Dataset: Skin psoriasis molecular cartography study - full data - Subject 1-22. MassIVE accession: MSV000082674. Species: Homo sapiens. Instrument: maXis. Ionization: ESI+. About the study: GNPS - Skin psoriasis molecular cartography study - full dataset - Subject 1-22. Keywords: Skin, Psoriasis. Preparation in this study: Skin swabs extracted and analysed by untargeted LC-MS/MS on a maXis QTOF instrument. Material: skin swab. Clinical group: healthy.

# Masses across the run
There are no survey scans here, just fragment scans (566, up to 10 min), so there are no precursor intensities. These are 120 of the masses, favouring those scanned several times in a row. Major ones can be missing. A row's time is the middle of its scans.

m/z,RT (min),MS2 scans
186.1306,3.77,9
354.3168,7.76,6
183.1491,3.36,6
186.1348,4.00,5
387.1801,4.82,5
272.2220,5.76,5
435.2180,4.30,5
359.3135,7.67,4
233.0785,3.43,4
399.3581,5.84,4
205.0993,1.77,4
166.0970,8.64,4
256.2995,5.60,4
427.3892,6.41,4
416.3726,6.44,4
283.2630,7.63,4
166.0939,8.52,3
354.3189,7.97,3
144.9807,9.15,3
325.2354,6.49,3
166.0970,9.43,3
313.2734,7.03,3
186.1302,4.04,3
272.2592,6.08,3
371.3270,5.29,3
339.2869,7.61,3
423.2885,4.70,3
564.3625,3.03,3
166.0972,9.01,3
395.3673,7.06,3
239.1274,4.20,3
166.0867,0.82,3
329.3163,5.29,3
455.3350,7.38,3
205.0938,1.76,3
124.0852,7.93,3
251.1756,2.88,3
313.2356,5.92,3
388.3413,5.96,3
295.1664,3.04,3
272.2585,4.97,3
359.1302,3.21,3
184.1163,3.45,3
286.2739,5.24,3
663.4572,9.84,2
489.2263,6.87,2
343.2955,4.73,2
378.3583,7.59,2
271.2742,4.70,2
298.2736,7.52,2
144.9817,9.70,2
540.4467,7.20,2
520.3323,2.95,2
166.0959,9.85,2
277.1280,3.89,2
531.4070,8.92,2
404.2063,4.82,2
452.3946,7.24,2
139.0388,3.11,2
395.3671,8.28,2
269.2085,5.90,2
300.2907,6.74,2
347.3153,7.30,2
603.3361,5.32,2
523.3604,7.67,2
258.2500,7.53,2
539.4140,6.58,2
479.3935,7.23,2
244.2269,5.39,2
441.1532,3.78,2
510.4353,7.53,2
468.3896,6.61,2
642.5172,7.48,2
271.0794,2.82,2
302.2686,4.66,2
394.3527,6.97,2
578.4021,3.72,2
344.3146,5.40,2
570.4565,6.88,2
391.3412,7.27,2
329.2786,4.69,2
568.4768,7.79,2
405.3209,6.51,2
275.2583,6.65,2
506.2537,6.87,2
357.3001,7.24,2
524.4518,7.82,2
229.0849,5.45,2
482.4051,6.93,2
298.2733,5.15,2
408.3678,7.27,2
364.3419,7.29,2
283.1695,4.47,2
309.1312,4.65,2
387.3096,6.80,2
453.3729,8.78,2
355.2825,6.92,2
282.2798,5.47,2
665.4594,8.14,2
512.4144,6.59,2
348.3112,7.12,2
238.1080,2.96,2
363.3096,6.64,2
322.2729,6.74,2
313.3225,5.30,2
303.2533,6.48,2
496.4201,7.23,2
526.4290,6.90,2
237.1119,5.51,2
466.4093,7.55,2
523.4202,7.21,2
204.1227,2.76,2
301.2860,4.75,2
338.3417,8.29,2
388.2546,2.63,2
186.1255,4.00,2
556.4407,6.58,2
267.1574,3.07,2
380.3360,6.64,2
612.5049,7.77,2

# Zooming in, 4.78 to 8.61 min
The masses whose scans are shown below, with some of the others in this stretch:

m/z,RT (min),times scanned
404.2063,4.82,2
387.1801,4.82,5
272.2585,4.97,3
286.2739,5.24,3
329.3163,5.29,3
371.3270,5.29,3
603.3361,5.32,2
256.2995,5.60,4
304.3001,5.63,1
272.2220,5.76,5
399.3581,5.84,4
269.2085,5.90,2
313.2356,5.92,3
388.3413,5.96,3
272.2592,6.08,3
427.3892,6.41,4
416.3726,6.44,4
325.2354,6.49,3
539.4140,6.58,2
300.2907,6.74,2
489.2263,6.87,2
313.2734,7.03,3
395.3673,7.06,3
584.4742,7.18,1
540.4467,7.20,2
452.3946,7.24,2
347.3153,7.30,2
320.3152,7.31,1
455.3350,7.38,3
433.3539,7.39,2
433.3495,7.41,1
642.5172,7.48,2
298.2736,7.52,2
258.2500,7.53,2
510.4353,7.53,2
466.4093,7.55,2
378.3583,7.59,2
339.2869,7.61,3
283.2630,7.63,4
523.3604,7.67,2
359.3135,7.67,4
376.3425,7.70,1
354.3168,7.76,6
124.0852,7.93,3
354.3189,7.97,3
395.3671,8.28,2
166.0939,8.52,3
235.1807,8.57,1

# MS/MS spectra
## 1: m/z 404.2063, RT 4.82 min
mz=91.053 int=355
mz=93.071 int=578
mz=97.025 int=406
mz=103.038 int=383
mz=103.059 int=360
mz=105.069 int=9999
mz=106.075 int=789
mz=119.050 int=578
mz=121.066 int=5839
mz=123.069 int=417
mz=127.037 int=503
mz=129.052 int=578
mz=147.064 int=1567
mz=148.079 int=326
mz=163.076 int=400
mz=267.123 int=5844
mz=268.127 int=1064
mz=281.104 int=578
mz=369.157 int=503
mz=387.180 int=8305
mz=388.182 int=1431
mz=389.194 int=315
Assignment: Likely formula C22H26O6 ([M+NH4]+, ion C22H30NO6+).
Structure candidates for C22H26O6 [M+NH4]+, most likely first:
Cc1ccc(C2OC3COC(c4ccc(C)cc4)OC3C(C(O)CO)O2)cc1 0.47
Cc1cccc(C2OC3COC(c4cccc(C)c4)OC3C(C(O)CO)O2)c1 0.06
Cc1ccccc1C1OC2COC(c3ccccc3C)OC2C(C(O)CO)O1 0.05
Cc1ccc(C2OCC(C3OC(c4ccc(C)cc4)OC3C(O)CO)O2)cc1 0.04
none of these 0.38
Peaks:
93.071: C7H9+
105.069: C8H9+
119.050: C8H7O+
147.064: C6H11O4+
163.076: C10H11O2+
267.123: C14H19O5+
387.180: C22H27O6+

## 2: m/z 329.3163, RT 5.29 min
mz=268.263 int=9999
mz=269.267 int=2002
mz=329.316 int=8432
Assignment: Likely formula C19H40N2O2 ([M+H]+, ion C19H41N2O2+).
Structure candidates for C19H40N2O2 [M+H]+, most likely first:
N,N-dimethyl-3-(tetradecanoylamino)propan-1-amine oxide, CCCCCCCCCCCCCC(=O)NCCC[N+](C)(C)[O-] 0.46
none of these 0.54
Peaks:
268.263: C17H34NO+
329.316: C19H41N2O2+ precursor

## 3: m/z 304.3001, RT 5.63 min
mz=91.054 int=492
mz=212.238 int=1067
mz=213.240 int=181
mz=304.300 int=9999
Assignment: Benzododecinium, CCCCCCCCCCCC[N+](C)(C)Cc1ccccc1 or a close isomer (C21H38N, [M]+). Class: Benzene and substituted derivatives.
Peaks:
91.054: C7H7+
212.238: C14H30N+
304.300: C21H38N+ precursor

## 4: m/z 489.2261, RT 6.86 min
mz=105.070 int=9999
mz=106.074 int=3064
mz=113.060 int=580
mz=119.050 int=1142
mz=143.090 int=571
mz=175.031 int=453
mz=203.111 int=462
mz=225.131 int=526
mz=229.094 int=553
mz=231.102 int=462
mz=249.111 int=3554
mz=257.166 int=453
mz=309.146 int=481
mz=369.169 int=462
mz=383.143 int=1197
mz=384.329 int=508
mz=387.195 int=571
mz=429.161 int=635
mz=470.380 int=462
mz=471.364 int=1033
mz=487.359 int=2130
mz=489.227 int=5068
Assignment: Ion formula C30H33O6+; adduct and structure open. Another ion of the same compound would help confirm this.
Peaks:
105.070: C8H9+
113.060: C6H9O2+
119.050: C8H7O+
231.102: C14H15O3+
249.111: C14H17O4+
309.146: C20H21O3+
369.169: C22H25O5+
387.195: C26H27O3+
489.227: C30H33O6+ precursor

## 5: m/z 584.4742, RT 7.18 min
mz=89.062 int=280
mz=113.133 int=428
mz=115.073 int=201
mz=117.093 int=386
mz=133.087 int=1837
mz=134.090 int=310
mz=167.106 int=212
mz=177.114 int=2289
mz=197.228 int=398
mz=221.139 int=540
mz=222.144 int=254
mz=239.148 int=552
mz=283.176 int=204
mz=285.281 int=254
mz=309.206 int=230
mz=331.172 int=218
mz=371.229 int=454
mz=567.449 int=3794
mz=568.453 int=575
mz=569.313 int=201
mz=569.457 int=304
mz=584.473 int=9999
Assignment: Ion formula C30H66NO9+; adduct and structure open. Class: Organooxygen compounds.
Peaks:
113.133: C8H17+
167.106: C10H15O2+
177.114: C11H15NO+•
221.139: C10H21O5+
239.148: C10H23O6+
283.176: C12H27O7+
309.206: C18H29O4+
371.229: C16H35O9+
567.449: C30H63O9+
584.473: C30H66NO9+ precursor

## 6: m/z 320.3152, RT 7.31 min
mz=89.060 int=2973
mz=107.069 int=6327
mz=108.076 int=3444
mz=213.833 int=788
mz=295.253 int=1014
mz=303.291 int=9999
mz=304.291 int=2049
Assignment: Likely formula C18H38O3 ([M+NH4]+, ion C18H42NO3+).
Structure candidates for C18H38O3 [M+NH4]+, most likely first:
2-(2-tetradecoxyethoxy)ethanol, CCCCCCCCCCCCCCOCCOCCO 0.48
2-(2-tetradecan-7-yloxyethoxy)ethanol, CCCCCCCC(CCCCCC)OCCOCCO 0.04
none of these 0.48
Peaks:
107.069: C4H11O3+
303.291: C18H39O3+

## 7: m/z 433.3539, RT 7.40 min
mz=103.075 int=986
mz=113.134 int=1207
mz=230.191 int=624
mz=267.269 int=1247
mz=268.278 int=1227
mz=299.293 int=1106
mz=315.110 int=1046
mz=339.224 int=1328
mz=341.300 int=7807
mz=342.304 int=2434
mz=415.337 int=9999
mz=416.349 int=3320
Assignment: Best ion formula, uncertain: C24H49O6+. This scan alone may not settle the call.

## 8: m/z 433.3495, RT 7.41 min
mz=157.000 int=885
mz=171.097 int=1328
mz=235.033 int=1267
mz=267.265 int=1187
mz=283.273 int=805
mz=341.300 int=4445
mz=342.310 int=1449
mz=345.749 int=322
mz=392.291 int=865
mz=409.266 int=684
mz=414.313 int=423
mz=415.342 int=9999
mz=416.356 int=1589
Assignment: Best ion formula, uncertain: C24H49O6+. This scan alone may not settle the call.

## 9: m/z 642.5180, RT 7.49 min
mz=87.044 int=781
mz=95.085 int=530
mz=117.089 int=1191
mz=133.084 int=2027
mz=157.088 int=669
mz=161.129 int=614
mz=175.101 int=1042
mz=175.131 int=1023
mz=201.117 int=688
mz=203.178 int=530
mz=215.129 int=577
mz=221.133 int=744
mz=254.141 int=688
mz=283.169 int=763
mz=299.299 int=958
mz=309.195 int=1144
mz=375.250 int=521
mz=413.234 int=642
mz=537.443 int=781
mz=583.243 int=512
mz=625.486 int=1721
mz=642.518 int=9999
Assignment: Best ion formula, uncertain: C33H72NO10+. This scan alone may not settle the call.

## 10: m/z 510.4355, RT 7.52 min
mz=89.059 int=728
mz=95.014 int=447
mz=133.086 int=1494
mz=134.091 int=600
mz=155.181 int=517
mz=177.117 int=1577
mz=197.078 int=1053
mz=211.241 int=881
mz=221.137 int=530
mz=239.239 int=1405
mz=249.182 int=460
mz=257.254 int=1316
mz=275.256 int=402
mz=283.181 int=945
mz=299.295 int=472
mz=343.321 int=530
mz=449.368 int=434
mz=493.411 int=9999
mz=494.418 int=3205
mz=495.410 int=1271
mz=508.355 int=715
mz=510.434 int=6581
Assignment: Best ion formula, uncertain: C27H60NO7+. Another ion of the same compound would help confirm this.
Peaks:
211.241: C15H31+
275.256: C16H35O3+
493.411: C27H57O7+
510.434: C27H60NO7+ precursor

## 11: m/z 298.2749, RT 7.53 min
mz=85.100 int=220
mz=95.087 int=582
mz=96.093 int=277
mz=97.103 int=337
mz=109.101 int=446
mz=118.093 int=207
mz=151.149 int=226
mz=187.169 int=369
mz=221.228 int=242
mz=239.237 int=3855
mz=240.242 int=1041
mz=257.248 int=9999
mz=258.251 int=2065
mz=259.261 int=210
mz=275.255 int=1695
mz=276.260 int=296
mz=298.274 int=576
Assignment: Ion formula C18H36NO2+; adduct and structure open.
Peaks:
95.087: C7H11+
109.101: C8H13+
239.237: C16H31O+
257.248: C16H33O2+
298.274: C18H36NO2+ precursor

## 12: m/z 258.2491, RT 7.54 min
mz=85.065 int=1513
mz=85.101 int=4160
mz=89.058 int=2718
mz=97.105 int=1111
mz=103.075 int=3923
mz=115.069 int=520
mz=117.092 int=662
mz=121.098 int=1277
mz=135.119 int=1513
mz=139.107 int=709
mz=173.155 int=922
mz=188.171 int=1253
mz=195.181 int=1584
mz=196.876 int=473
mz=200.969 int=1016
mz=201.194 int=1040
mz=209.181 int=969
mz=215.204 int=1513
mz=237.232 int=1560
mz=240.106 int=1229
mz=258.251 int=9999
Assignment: No formula scored well. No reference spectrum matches.

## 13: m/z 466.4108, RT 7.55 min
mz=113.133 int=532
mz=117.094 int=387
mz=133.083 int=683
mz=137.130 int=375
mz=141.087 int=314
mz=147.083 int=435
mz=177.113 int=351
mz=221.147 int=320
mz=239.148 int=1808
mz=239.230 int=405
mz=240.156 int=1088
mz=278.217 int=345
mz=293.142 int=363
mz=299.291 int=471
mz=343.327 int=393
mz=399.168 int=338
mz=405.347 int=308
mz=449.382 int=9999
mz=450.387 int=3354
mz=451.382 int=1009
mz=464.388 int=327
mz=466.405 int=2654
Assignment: Best ion formula, uncertain: C25H56NO6+. Another ion of the same compound would help confirm this.
Peaks:
113.133: C8H17+
239.148: C10H23O6+
449.382: C25H53O6+
466.405: C25H56NO6+ precursor

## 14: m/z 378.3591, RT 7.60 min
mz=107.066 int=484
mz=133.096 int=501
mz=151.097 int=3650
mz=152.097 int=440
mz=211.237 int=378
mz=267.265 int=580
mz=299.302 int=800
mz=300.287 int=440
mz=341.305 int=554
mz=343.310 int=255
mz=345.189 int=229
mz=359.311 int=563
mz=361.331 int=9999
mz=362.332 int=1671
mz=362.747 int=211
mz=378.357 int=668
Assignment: Likely formula C21H44O4 ([M+NH4]+, ion C21H48NO4+). This scan alone may not settle the call.
Structure candidates for C21H44O4 [M+NH4]+, most likely first:
2-[2-(2-pentadecoxyethoxy)ethoxy]ethanol, CCCCCCCCCCCCCCCOCCOCCOCCO 0.41
CCC(C)CCCCCCCCCCCOCCOCCOCCO (in silico) 0.03
none of these 0.56
Peaks:
151.097: C6H15O4+
361.331: C21H45O4+
378.357: C21H48NO4+ precursor

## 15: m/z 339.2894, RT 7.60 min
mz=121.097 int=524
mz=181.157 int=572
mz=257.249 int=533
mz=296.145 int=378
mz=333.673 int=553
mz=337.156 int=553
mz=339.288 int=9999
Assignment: Best ion formula, uncertain: C19H40NaO3+. Another ion of the same compound would help confirm this.

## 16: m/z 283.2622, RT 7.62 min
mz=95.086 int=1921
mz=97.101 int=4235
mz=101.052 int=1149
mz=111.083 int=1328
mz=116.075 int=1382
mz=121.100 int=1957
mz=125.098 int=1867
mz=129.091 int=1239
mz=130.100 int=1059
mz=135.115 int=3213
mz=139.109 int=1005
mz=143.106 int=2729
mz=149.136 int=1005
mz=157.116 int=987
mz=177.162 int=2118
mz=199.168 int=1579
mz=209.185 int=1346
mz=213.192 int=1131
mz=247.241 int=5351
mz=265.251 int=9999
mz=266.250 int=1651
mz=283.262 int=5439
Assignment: Ion formula C18H35O2+; adduct and structure open.
Peaks:
95.086: C7H11+
97.101: C7H13+
121.100: C9H13+
129.091: C7H13O2+
143.106: C8H15O2+
199.168: C12H23O2+
247.241: C18H31+
265.251: C18H33O+
283.262: C18H35O2+ precursor

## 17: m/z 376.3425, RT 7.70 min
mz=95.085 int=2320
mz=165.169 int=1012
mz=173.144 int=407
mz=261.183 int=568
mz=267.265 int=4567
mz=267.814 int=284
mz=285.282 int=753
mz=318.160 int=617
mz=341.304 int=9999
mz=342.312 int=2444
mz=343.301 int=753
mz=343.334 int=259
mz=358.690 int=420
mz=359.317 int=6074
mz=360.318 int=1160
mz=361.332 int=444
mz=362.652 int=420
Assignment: Tentatively the lipid MG 18:0 (C21H42O4, [M+NH4]+). This scan alone may not settle the call.
Peaks:
95.085: C7H11+
341.304: C21H41O3+
359.317: C21H43O4+

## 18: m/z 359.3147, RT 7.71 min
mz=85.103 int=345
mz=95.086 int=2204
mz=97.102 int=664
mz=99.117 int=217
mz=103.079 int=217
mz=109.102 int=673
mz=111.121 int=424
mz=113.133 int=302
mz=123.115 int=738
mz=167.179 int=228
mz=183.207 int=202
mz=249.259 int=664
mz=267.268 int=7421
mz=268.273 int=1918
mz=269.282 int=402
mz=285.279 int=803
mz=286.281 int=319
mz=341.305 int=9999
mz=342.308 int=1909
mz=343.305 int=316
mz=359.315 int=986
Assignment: Comes out with scan 17, and together they fit one molecule, C21H42O4, as [M+NH4]+ there and [M+H]+ here. That would make the ion C21H43O4+.
Peaks:
95.086: C7H11+
97.102: C7H13+
249.259: C18H33+
267.268: C18H35O+
269.282: C18H37O+
285.279: C18H37O2+
341.305: C21H41O3+
359.315: C21H43O4+ precursor

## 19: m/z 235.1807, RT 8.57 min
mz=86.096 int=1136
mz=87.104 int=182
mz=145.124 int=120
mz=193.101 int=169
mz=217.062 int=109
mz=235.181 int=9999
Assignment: Likely formula C14H22N2O ([M+H]+, ion C14H23N2O+).
Peaks:
86.096: C5H12N+
235.181: C14H23N2O+ precursor

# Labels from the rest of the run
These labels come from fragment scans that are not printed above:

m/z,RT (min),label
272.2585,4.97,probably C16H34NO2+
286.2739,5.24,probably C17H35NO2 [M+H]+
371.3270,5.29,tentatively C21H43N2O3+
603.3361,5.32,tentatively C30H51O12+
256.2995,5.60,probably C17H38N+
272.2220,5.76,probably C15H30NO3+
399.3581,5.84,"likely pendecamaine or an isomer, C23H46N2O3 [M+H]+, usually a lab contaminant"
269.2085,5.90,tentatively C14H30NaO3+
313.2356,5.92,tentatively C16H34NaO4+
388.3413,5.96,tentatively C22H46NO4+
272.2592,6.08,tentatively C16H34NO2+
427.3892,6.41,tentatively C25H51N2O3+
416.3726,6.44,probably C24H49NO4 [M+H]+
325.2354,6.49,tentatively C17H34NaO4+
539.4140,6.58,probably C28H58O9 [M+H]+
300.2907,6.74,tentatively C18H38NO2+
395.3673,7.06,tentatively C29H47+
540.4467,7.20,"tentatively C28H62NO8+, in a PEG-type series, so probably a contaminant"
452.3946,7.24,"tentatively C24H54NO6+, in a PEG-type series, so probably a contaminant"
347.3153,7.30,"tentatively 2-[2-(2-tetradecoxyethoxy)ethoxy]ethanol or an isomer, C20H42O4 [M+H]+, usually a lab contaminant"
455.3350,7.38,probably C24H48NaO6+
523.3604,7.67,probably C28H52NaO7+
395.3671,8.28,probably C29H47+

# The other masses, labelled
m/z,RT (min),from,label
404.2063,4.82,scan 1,probably C22H26O6 [M+NH4]+
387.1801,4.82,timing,probably [M+H]+ of the molecule that gives 404.2063 (C22H26O6)
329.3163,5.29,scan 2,probably C19H40N2O2 [M+H]+
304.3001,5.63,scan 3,"Benzododecinium or an isomer, C21H38N [M]+, usually a lab contaminant"
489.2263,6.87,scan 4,probably C30H33O6+
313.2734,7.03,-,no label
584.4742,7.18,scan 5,"C30H66NO9+, in a PEG-type series, so probably a contaminant"
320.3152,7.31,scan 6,"probably C18H38O3 [M+NH4]+, in a PEG-type series, so probably a contaminant"
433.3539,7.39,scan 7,tentatively C24H49O6+
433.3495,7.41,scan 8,tentatively C24H49O6+
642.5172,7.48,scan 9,tentatively C33H72NO10+
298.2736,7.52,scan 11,C18H36NO2+
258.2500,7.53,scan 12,no label
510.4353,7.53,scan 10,"tentatively C27H60NO7+, in a PEG-type series, so probably a contaminant"
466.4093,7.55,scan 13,"tentatively C25H56NO6+, in a PEG-type series, so probably a contaminant"
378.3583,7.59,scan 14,"probably C21H44O4 [M+NH4]+, in a PEG-type series, so probably a contaminant"
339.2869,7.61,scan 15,tentatively C19H40NaO3+
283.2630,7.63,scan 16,C18H35O2+
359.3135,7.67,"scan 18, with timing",probably [M+H]+ of the molecule that gives 376.3425 (tentatively MG 18:0)
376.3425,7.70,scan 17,"tentatively MG 18:0, C21H42O4 [M+NH4]+"
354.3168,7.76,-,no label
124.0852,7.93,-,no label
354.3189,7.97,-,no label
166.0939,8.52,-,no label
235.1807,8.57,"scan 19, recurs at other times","probably C14H22N2O [M+H]+ (perhaps background, or a peak's tail)"

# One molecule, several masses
- At 4.82 min, 2 masses probably come from one molecule, C22H26O6: 404.2063 [M+NH4]+ and 387.1801 [M+H]+.
- At 7.70 min, 2 masses probably come from one molecule, tentatively MG 18:0 (C21H42O4): 376.3425 [M+NH4]+ and 359.3135 [M+H]+.